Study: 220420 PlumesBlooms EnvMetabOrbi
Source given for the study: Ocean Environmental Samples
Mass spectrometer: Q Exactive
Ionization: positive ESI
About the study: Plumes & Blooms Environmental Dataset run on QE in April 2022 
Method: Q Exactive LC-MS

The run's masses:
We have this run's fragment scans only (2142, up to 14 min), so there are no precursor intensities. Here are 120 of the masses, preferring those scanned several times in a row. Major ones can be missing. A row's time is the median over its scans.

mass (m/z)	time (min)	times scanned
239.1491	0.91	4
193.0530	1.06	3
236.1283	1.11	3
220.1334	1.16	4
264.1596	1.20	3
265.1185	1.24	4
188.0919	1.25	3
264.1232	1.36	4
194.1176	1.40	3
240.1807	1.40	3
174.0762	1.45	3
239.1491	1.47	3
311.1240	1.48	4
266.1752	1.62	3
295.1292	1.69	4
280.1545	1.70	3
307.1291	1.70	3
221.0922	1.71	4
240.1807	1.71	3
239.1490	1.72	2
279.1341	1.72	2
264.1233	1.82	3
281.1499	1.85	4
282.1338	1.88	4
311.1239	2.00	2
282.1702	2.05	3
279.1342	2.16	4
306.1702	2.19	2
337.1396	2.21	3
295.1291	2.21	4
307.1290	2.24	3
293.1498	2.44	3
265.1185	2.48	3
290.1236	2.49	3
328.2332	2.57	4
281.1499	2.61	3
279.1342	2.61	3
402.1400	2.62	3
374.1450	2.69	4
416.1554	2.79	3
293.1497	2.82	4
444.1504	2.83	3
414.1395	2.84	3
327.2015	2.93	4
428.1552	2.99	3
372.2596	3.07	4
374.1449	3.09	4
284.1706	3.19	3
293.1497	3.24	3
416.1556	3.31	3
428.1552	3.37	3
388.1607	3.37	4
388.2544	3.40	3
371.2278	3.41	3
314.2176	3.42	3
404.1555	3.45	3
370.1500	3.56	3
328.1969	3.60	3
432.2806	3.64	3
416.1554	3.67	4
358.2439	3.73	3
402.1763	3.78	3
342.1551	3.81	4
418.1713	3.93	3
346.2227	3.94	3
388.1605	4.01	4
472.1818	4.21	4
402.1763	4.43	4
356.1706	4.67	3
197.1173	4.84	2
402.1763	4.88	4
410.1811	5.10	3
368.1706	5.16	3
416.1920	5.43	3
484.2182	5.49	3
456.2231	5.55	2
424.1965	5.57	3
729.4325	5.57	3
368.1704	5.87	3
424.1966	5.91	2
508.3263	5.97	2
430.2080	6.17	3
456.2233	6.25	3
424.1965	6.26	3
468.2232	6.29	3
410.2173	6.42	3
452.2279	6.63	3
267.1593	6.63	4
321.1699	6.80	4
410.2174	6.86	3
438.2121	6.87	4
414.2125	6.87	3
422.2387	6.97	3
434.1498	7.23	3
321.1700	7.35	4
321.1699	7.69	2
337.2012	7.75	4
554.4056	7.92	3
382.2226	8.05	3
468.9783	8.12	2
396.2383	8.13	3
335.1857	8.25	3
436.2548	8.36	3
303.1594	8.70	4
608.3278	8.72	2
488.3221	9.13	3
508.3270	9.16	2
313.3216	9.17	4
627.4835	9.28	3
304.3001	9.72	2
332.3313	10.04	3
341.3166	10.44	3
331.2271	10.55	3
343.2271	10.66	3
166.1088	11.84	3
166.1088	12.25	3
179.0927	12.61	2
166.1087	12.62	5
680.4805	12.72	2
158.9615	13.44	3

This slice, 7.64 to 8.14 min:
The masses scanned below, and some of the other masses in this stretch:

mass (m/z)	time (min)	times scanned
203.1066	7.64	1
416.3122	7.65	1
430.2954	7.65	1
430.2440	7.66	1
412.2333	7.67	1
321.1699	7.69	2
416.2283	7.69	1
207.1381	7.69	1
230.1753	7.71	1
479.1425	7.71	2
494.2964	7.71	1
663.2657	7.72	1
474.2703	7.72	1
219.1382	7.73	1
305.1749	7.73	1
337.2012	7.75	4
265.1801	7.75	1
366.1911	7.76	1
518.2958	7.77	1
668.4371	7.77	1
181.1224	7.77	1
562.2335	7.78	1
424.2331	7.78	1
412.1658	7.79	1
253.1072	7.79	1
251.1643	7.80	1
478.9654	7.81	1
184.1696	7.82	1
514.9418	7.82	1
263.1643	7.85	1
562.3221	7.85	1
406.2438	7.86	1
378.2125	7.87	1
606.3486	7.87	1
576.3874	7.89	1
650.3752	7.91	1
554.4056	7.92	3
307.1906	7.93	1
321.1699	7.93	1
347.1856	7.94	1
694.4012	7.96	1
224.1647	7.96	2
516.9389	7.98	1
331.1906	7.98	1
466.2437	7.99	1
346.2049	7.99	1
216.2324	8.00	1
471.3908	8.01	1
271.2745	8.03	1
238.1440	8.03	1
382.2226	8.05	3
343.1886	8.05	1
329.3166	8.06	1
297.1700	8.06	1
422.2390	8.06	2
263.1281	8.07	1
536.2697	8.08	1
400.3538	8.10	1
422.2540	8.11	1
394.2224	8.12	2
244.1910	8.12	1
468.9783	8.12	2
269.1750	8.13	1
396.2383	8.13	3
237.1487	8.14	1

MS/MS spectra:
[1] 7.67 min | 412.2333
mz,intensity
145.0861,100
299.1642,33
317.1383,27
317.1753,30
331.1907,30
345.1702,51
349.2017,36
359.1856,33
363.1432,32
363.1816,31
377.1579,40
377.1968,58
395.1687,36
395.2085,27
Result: C21H34NO7+; most likely C21H30O7 as [M+NH4]+. No structure assigned.
Peak assignments:
m/z 145.0861 C7H13O3+
m/z 299.1642 C19H23O3+
m/z 317.1383 C18H21O5+
m/z 317.1753 C19H25O4+
m/z 331.1907 C20H27O4+
m/z 345.1702 C20H25O5+
m/z 349.2017 C20H29O5+ (loss of CH5NO2)
m/z 359.1856 C21H27O5+ (loss of 2 H2O + NH3)
m/z 363.1816 C20H27O6+
m/z 377.1968 C21H29O6+ (loss of H2O + NH3)

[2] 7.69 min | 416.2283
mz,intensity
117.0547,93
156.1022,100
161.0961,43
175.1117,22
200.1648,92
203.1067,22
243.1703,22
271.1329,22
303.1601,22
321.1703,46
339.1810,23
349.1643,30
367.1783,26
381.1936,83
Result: Composition C20H34NO8+; not identified further.
Peak assignments:
m/z 117.0547 C5H9O3+
m/z 156.1022 C8H14NO2+
m/z 161.0961 C11H13O+
m/z 175.1117 C12H15O+
m/z 200.1648 C11H22NO2+
m/z 203.1067 C13H15O2+
m/z 271.1329 C17H19O3+
m/z 303.1601 C18H23O4+
m/z 321.1703 C18H25O5+
m/z 339.1810 C18H27O6+ (loss of C2H7NO2)
m/z 349.1643 C19H25O6+

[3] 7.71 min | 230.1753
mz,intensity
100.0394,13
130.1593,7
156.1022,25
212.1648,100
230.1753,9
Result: C12H24NO3+; most likely C12H23NO3 as [M+H]+. No structure assigned.
Chance of each structure for C12H23NO3 [M+H]+:
4-(dibutylamino)-4-oxobutanoic acid, CCCCN(CCCC)C(=O)CCC(=O)O (0.32)
4-(octylamino)-4-oxobutanoic acid, CCCCCCCCNC(=O)CCC(=O)O (0.04)
4-[bis(2-methylpropyl)amino]-4-oxobutanoic acid, CC(C)CN(CC(C)C)C(=O)CCC(=O)O (0.04)
none of these (0.60)
Peak assignments:
m/z 100.0394 C4H6NO2+
m/z 130.1593 C8H20N+
m/z 156.1022 C8H14NO2+ (loss of C4H10O)
m/z 212.1648 C12H22NO2+ (loss of H2O)
m/z 230.1753 C12H24NO3+ (precursor)

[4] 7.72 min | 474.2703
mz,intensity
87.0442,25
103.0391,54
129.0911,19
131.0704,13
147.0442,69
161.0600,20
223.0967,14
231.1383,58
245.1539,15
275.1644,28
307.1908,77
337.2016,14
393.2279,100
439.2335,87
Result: C23H40NO9+; most likely C23H36O9 as [M+NH4]+. No structure assigned.
Peak assignments:
m/z 87.0442 C4H7O2+
m/z 103.0391 C4H7O3+
m/z 129.0911 C7H13O2+
m/z 131.0704 C6H11O3+
m/z 147.0442 C9H7O2+
m/z 161.0600 C10H9O2+
m/z 223.0967 C12H15O4+
m/z 231.1383 C15H19O2+
m/z 245.1539 C16H21O2+
m/z 307.1908 C18H27O4+
m/z 337.2016 C19H29O5+
m/z 393.2279 C22H33O6+
m/z 439.2335 C23H35O8+ (loss of H2O + NH3)

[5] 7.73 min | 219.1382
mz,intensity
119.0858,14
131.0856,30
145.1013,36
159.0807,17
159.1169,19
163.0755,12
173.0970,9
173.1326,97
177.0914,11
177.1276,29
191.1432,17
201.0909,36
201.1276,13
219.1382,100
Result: Composition C14H19O2+; not identified further.
Peak assignments:
m/z 119.0858 C9H11+
m/z 131.0856 C10H11+ (loss of C4H8O2)
m/z 145.1013 C11H13+ (loss of C3H6O2)
m/z 159.0807 C11H11O+ (loss of C3H8O)
m/z 159.1169 C12H15+ (loss of C2H4O2)
m/z 163.0755 C10H11O2+ (loss of C4H8)
m/z 173.0970 C12H13O+ (loss of C2H6O)
m/z 173.1326 C13H17+ (loss of CH2O2)
m/z 177.0914 C11H13O2+ (loss of C3H6)
m/z 177.1276 C12H17O+ (loss of C2H2O)
m/z 191.1432 C13H19O+ (loss of CO)
m/z 201.1276 C14H17O+ (loss of H2O)
m/z 219.1382 C14H19O2+ (precursor)

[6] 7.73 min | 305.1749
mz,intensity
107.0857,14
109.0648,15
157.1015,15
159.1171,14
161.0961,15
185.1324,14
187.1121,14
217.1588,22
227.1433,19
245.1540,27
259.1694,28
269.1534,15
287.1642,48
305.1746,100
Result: Composition C18H25O4+; not identified further.
Peak assignments:
m/z 107.0857 C8H11+
m/z 109.0648 C7H9O+
m/z 157.1015 C12H13+
m/z 159.1171 C12H15+
m/z 161.0961 C11H13O+
m/z 185.1324 C14H17+
m/z 187.1121 C13H15O+
m/z 217.1588 C15H21O+ (loss of C3H4O3)
m/z 227.1433 C16H19O+ (loss of C2H6O3)
m/z 245.1540 C16H21O2+ (loss of C2H4O2)
m/z 259.1694 C17H23O2+ (loss of CH2O2)
m/z 269.1534 C18H21O2+ (loss of 2 H2O)
m/z 287.1642 C18H23O3+ (loss of H2O)
m/z 305.1746 C18H25O4+ (precursor)

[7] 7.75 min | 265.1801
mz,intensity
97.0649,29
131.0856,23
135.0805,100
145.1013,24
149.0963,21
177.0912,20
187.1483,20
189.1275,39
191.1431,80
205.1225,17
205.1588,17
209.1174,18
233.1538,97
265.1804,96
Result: Composition C16H25O3+; not identified further.
Peak assignments:
m/z 97.0649 C6H9O+
m/z 131.0856 C10H11+
m/z 135.0805 C9H11O+
m/z 145.1013 C11H13+
m/z 149.0963 C10H13O+
m/z 177.0912 C11H13O2+ (loss of C5H12O)
m/z 187.1483 C14H19+ (loss of C2H6O3)
m/z 189.1275 C13H17O+ (loss of C3H8O2)
m/z 191.1431 C13H19O+ (loss of C3H6O2)
m/z 205.1225 C13H17O2+ (loss of C3H8O)
m/z 205.1588 C14H21O+ (loss of C2H4O2)
m/z 209.1174 C12H17O3+ (loss of C4H8)
m/z 233.1538 C15H21O2+ (loss of CH4O)
m/z 265.1804 C16H25O3+ (precursor)

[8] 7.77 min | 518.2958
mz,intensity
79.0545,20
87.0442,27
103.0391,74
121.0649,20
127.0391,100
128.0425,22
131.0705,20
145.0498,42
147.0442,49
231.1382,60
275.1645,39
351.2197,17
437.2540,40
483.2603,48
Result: C25H44NO10+; most likely C25H40O10 as [M+NH4]+. No structure assigned.
Peak assignments:
m/z 79.0545 C6H7+
m/z 87.0442 C4H7O2+
m/z 103.0391 C4H7O3+
m/z 121.0649 C8H9O+
m/z 127.0391 C6H7O3+
m/z 131.0705 C6H11O3+
m/z 145.0498 C6H9O4+
m/z 147.0442 C9H7O2+
m/z 231.1382 C15H19O2+
m/z 275.1645 C17H23O3+
m/z 351.2197 C23H29NO2+•
m/z 437.2540 C24H37O7+
m/z 483.2603 C25H39O9+ (loss of H2O + NH3)

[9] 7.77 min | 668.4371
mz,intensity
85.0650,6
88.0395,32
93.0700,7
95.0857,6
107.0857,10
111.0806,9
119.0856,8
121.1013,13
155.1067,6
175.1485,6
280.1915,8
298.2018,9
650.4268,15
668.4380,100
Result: Composition C36H62NO10+; not identified further.
Peak assignments:
m/z 85.0650 C5H9O+
m/z 88.0395 C3H6NO2+
m/z 93.0700 C7H9+
m/z 95.0857 C7H11+
m/z 107.0857 C8H11+
m/z 111.0806 C7H11O+
m/z 119.0856 C9H11+
m/z 121.1013 C9H13+
m/z 155.1067 C9H15O2+
m/z 175.1485 C13H19+
m/z 280.1915 C16H26NO3+
m/z 298.2018 C16H28NO4+
m/z 650.4268 C36H60NO9+ (loss of H2O)
m/z 668.4380 C36H62NO10+ (precursor)

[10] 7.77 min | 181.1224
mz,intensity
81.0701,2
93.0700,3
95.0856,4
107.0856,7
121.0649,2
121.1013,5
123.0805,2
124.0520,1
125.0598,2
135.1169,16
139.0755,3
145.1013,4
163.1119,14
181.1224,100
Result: C11H16O2, seen as [M+H]+. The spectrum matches Dihydroactinidiolide, CC1(C)CCCC2(C)OC(=O)C=C12 (MSI level 2). (Organoheterocyclic compounds / Benzofurans).
Peak assignments:
m/z 81.0701 C6H9+
m/z 93.0700 C7H9+ (loss of C4H8O2)
m/z 95.0856 C7H11+ (loss of C4H6O2)
m/z 107.0856 C8H11+ (loss of C3H6O2)
m/z 121.0649 C8H9O+ (loss of C3H8O)
m/z 121.1013 C9H13+ (loss of C2H4O2)
m/z 123.0805 C8H11O+ (loss of C3H6O)
m/z 125.0598 C7H9O2+ (loss of C4H8)
m/z 135.1169 C10H15+ (loss of CH2O2)
m/z 139.0755 C8H11O2+ (loss of C3H6)
m/z 145.1013 C11H13+ (loss of 2 H2O)
m/z 163.1119 C11H15O+ (loss of H2O)
m/z 181.1224 C11H17O2+ (precursor)

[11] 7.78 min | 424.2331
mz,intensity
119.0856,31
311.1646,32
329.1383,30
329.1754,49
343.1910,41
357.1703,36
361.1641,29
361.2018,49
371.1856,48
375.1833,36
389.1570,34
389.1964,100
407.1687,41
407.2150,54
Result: C22H34NO7+; most likely C22H30O7 as [M+NH4]+. No structure assigned.
Peak assignments:
m/z 119.0856 C9H11+
m/z 311.1646 C20H23O3+
m/z 329.1383 C19H21O5+
m/z 329.1754 C20H25O4+
m/z 343.1910 C21H27O4+
m/z 357.1703 C21H25O5+
m/z 361.1641 C20H25O6+
m/z 361.2018 C21H29O5+ (loss of CH5NO2)
m/z 371.1856 C22H27O5+ (loss of 2 H2O + NH3)
m/z 389.1964 C22H29O6+ (loss of H2O + NH3)

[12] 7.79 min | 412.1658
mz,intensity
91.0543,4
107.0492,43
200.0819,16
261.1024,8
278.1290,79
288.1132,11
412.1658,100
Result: Neutral formula C25H21N3O3 ([M+H]+); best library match Coelenteramide, SMILES OC(Cc1ccc(O)cc1)=Nc1ncc(-c2ccc(O)cc2)nc1Cc1ccccc1.
Peak assignments:
m/z 91.0543 C7H7+ benzyl/tropylium
m/z 107.0492 C7H7O+ hydroxybenzyl
m/z 200.0819 C11H10N3O+
m/z 261.1024 C17H13N2O+ (*c1ncc(-c2ccc(O)cc2)nc1Cc1ccccc1)
m/z 278.1290 C17H16N3O+
m/z 288.1132 C18H14N3O+
m/z 412.1658 C25H22N3O3+ (precursor)

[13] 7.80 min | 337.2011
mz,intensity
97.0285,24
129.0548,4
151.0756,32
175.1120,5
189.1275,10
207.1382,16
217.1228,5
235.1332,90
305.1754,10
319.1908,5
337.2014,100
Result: C19H29O5+; most likely C19H28O5 as [M+H]+. No structure assigned.
Peak assignments:
m/z 97.0285 C5H5O2+
m/z 129.0548 C6H9O3+
m/z 151.0756 C9H11O2+
m/z 175.1120 C12H15O+
m/z 189.1275 C13H17O+
m/z 207.1382 C13H19O2+
m/z 217.1228 C14H17O2+
m/z 235.1332 C14H19O3+
m/z 305.1754 C18H25O4+ (loss of CH4O)
m/z 319.1908 C19H27O4+ (loss of H2O)
m/z 337.2014 C19H29O5+ (precursor)

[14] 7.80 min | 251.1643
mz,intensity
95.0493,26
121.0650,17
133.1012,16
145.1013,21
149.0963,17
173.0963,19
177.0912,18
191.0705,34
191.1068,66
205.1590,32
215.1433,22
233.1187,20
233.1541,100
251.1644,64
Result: C15H23O3+; most likely C15H22O3 as [M+H]+. No structure assigned.
Peak assignments:
m/z 95.0493 C6H7O+
m/z 121.0650 C8H9O+
m/z 133.1012 C10H13+
m/z 145.1013 C11H13+
m/z 149.0963 C10H13O+
m/z 173.0963 C12H13O+
m/z 177.0912 C11H13O2+ (loss of C4H10O)
m/z 191.1068 C12H15O2+ (loss of C3H8O)
m/z 205.1590 C14H21O+ (loss of CH2O2)
m/z 215.1433 C15H19O+ (loss of 2 H2O)
m/z 233.1541 C15H21O2+ (loss of H2O)
m/z 251.1644 C15H23O3+ (precursor)

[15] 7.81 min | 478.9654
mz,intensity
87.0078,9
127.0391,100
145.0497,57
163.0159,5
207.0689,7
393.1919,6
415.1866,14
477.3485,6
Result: Fragments with one fitting formula: 145.0497 C6H9O4+, 127.0391 C6H7O3+, 87.0078 C3H3O3+.

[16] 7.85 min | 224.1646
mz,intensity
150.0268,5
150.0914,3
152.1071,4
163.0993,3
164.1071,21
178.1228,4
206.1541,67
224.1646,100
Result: Composition C13H22NO2+; not identified further.
Peak assignments:
m/z 150.0914 C9H12NO+ (loss of C4H10O)
m/z 152.1071 C9H14NO+ (loss of C4H8O)
m/z 164.1071 C10H14NO+ (loss of C3H8O)
m/z 178.1228 C11H16NO+ (loss of C2H6O)
m/z 206.1541 C13H20NO+ (loss of H2O)
m/z 224.1646 C13H22NO2+ (precursor)

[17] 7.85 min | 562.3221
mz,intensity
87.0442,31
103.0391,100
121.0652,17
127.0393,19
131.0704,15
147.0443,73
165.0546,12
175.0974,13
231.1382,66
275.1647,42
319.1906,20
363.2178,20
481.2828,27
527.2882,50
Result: C27H48NO11+; most likely C27H44O11 as [M+NH4]+. No structure assigned.
Peak assignments:
m/z 87.0442 C4H7O2+
m/z 103.0391 C4H7O3+
m/z 121.0652 C8H9O+
m/z 127.0393 C6H7O3+
m/z 131.0704 C6H11O3+
m/z 147.0443 C9H7O2+
m/z 165.0546 C9H9O3+
m/z 175.0974 C8H15O4+
m/z 231.1382 C15H19O2+
m/z 275.1647 C17H23O3+

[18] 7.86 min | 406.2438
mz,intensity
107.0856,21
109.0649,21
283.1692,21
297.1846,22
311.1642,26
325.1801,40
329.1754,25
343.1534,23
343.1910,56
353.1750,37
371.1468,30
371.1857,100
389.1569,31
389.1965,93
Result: Fragments with one fitting formula: 109.0649 C7H9O+, 107.0856 C8H11+.

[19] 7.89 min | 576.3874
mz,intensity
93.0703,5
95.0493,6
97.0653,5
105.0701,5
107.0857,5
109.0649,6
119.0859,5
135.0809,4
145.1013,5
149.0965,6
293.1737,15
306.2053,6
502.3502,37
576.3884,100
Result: C31H55NNaO7+; most likely C31H55NO7 as [M+Na]+. No structure assigned.
Peak assignments:
m/z 93.0703 C7H9+
m/z 95.0493 C6H7O+
m/z 97.0653 C6H9O+
m/z 105.0701 C8H9+
m/z 107.0857 C8H11+
m/z 109.0649 C7H9O+
m/z 119.0859 C9H11+
m/z 135.0809 C9H11O+
m/z 145.1013 C11H13+
m/z 149.0965 C10H13O+
m/z 306.2053 C16H29NNaO3+
m/z 502.3502 C28H49NNaO5+ (loss of C3H6O2)
m/z 576.3884 C31H55NNaO7+ (precursor)

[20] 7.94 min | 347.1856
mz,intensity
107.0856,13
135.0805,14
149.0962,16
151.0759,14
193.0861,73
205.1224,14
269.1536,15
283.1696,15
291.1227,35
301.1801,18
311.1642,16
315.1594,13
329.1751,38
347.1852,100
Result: Composition C20H27O5+; not identified further.
Peak assignments:
m/z 107.0856 C8H11+
m/z 135.0805 C9H11O+
m/z 149.0962 C10H13O+
m/z 151.0759 C9H11O2+
m/z 193.0861 C11H13O3+
m/z 205.1224 C13H17O2+
m/z 269.1536 C18H21O2+ (loss of C2H6O3)
m/z 283.1696 C19H23O2+ (loss of CH2O2 + H2O)
m/z 291.1227 C16H19O5+ (loss of C4H8)
m/z 301.1801 C19H25O3+ (loss of CH2O2)
m/z 311.1642 C20H23O3+ (loss of 2 H2O)
m/z 315.1594 C19H23O4+ (loss of CH4O)
m/z 329.1751 C20H25O4+ (loss of H2O)
m/z 347.1852 C20H27O5+ (precursor)

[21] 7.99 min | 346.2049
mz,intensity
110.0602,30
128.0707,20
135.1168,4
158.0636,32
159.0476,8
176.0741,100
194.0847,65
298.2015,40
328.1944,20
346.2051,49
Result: Ion formula probably C17H32NO4S+.
Peak assignments:
m/z 110.0602 C6H8NO+
m/z 128.0707 C6H10NO2+
m/z 135.1168 C10H15+
m/z 158.0636 C7H12NOS+
m/z 159.0476 C7H11O2S+
m/z 176.0741 C7H14NO2S+
m/z 194.0847 C7H16NO3S+
m/z 298.2015 C16H28NO4+ (loss of CH4S)
m/z 328.1944 C17H30NO3S+ (loss of H2O)
m/z 346.2051 C17H32NO4S+ (precursor)

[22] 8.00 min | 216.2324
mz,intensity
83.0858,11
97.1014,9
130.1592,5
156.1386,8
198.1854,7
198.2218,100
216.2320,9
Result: Composition C13H30NO+; not identified further.
Peak assignments:
m/z 83.0858 C6H11+
m/z 97.1014 C7H13+
m/z 130.1592 C8H20N+ (loss of C5H10O)
m/z 198.2218 C13H28N+ (loss of H2O)
m/z 216.2320 C13H30NO+ (precursor)

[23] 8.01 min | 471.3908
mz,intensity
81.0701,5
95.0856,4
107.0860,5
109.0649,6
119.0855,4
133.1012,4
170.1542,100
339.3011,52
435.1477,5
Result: Ion formula probably C25H51N4O4+.
Peak assignments:
m/z 81.0701 C6H9+
m/z 95.0856 C7H11+
m/z 107.0860 C8H11+
m/z 109.0649 C7H9O+
m/z 119.0855 C9H11+
m/z 133.1012 C10H13+
m/z 170.1542 C10H20NO+
m/z 339.3011 C20H39N2O2+

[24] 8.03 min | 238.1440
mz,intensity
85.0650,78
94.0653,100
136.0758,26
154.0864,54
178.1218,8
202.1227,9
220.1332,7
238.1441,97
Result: Composition C13H20NO3+; not identified further.
Peak assignments:
m/z 85.0650 C5H9O+
m/z 94.0653 C6H8N+
m/z 136.0758 C8H10NO+
m/z 154.0864 C8H12NO2+ (loss of C5H8O)
m/z 202.1227 C13H16NO+ (loss of 2 H2O)
m/z 220.1332 C13H18NO2+ (loss of H2O)
m/z 238.1441 C13H20NO3+ (precursor)

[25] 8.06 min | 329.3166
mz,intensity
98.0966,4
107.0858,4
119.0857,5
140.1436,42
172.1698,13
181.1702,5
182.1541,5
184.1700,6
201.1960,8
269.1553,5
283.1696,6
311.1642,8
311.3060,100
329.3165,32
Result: C19H41N2O2+; most likely C19H40N2O2 as [M+H]+. No structure assigned. Likely class: Carboxylic acids and derivatives.
Peak assignments:
m/z 98.0966 C6H12N+
m/z 107.0858 C8H11+
m/z 119.0857 C9H11+
m/z 140.1436 C9H18N+
m/z 172.1698 C10H22NO+
m/z 184.1700 C11H22NO+
m/z 201.1960 C11H25N2O+
m/z 311.3060 C19H39N2O+ (loss of H2O)
m/z 329.3165 C19H41N2O2+ (precursor)

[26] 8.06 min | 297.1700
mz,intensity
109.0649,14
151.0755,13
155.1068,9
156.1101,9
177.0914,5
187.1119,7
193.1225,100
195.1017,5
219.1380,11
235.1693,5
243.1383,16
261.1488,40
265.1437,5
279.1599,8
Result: Composition C16H25O5+; not identified further.
Peak assignments:
m/z 109.0649 C7H9O+
m/z 151.0755 C9H11O2+
m/z 155.1068 C9H15O2+
m/z 177.0914 C11H13O2+
m/z 187.1119 C13H15O+
m/z 193.1225 C12H17O2+
m/z 195.1017 C11H15O3+
m/z 219.1380 C14H19O2+ (loss of C2H6O3)
m/z 235.1693 C15H23O2+ (loss of CH2O3)
m/z 243.1383 C16H19O2+ (loss of 3 H2O)
m/z 261.1488 C16H21O3+ (loss of 2 H2O)
m/z 265.1437 C15H21O4+ (loss of CH4O)
m/z 279.1599 C16H23O4+ (loss of H2O)

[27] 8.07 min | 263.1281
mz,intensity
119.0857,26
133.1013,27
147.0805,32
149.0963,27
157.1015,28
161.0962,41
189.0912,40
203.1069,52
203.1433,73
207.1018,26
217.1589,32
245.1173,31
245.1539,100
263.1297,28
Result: Composition C15H19O4+; not identified further.
Peak assignments:
m/z 119.0857 C9H11+
m/z 133.1013 C10H13+
m/z 147.0805 C10H11O+
m/z 149.0963 C10H13O+
m/z 157.1015 C12H13+
m/z 161.0962 C11H13O+
m/z 189.0912 C12H13O2+ (loss of C3H6O2)
m/z 203.1069 C13H15O2+ (loss of C2H4O2)
m/z 207.1018 C12H15O3+ (loss of C3H4O)
m/z 245.1173 C15H17O3+ (loss of H2O)
m/z 263.1297 C15H19O4+ (precursor)

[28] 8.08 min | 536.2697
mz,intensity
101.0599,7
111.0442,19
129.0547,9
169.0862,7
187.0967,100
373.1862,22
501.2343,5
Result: C24H42NO12+; most likely C24H38O12 as [M+NH4]+. No structure assigned.
Peak assignments:
m/z 101.0599 C5H9O2+
m/z 111.0442 C6H7O2+
m/z 129.0547 C6H9O3+
m/z 169.0862 C9H13O3+
m/z 187.0967 C9H15O4+
m/z 373.1862 C18H29O8+
m/z 501.2343 C24H37O11+ (loss of H2O + NH3)

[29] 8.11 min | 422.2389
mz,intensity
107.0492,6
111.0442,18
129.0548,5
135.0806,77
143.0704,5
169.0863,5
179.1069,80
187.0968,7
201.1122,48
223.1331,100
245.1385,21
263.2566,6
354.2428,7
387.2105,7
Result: C19H36NO9+; most likely C19H32O9 as [M+NH4]+. No structure assigned. This scan alone may not settle the call.
Peak assignments:
m/z 107.0492 C7H7O+
m/z 111.0442 C6H7O2+
m/z 129.0548 C6H9O3+
m/z 135.0806 C9H11O+
m/z 143.0704 C7H11O3+
m/z 169.0863 C9H13O3+
m/z 179.1069 C11H15O2+
m/z 187.0968 C9H15O4+
m/z 201.1122 C10H17O4+
m/z 223.1331 C13H19O3+
m/z 245.1385 C12H21O5+

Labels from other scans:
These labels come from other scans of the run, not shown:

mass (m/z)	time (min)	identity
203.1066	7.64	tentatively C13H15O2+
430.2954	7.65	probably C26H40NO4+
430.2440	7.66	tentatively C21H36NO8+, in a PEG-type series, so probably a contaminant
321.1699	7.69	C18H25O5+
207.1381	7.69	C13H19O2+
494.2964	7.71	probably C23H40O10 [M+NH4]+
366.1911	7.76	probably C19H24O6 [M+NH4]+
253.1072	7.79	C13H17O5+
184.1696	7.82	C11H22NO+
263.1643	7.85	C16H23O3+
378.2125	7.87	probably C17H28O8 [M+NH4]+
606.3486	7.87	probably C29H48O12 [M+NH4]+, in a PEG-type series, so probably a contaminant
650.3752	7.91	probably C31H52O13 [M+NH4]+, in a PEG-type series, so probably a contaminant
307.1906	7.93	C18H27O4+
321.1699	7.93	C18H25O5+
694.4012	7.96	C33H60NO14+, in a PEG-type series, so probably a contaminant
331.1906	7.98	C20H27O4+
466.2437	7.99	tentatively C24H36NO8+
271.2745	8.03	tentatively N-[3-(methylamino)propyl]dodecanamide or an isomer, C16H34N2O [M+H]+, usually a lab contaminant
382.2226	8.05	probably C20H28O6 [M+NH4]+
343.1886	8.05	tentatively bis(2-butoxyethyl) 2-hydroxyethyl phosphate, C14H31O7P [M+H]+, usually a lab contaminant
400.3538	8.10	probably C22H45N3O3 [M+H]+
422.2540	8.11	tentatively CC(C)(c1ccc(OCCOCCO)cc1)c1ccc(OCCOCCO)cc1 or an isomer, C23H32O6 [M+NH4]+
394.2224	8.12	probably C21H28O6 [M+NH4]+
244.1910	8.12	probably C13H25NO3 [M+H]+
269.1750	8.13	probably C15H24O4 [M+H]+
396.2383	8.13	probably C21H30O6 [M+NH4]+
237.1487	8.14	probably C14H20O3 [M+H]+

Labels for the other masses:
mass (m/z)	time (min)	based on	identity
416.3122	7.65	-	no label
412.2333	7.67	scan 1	probably C21H30O7 [M+NH4]+
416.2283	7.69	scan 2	C20H34NO8+
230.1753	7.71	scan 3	probably C12H23NO3 [M+H]+
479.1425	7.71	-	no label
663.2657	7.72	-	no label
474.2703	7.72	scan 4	probably C23H36O9 [M+NH4]+, in a PEG-type series, so probably a contaminant
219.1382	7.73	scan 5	C14H19O2+
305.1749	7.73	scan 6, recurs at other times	C18H25O4+ (perhaps background, or a peak's tail)
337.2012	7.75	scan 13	probably C19H28O5 [M+H]+
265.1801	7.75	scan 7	C16H25O3+
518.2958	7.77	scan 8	probably C25H40O10 [M+NH4]+, in a PEG-type series, so probably a contaminant
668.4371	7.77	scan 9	C36H62NO10+
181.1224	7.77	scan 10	putatively Dihydroactinidiolide, C11H16O2 [M+H]+
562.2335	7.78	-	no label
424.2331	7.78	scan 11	probably C22H30O7 [M+NH4]+
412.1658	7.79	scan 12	putatively Coelenteramide, C25H21N3O3 [M+H]+
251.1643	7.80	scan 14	probably C15H22O3 [M+H]+
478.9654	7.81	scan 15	no label
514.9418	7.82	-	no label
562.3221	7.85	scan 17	probably C27H44O11 [M+NH4]+, in a PEG-type series, so probably a contaminant
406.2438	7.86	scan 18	no label
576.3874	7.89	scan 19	probably C31H55NO7 [M+Na]+
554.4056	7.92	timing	probably [M+H]+ of the molecule that gives 576.3874 (C31H55NO7)
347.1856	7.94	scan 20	C20H27O5+
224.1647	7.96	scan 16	C13H22NO2+
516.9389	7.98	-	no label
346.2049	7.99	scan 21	tentatively C17H32NO4S+
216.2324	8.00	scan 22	C13H30NO+
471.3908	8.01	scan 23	tentatively C25H51N4O4+
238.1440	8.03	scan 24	C13H20NO3+
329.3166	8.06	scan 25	probably C19H40N2O2 [M+H]+
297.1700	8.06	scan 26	C16H25O5+
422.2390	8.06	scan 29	probably C19H32O9 [M+NH4]+
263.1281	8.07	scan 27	C15H19O4+
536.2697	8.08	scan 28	probably C24H38O12 [M+NH4]+
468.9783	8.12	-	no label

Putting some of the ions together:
- At 7.89 min, 2 masses probably come from one molecule, C31H55NO7: 576.3874 [M+Na]+ and 554.4056 [M+H]+.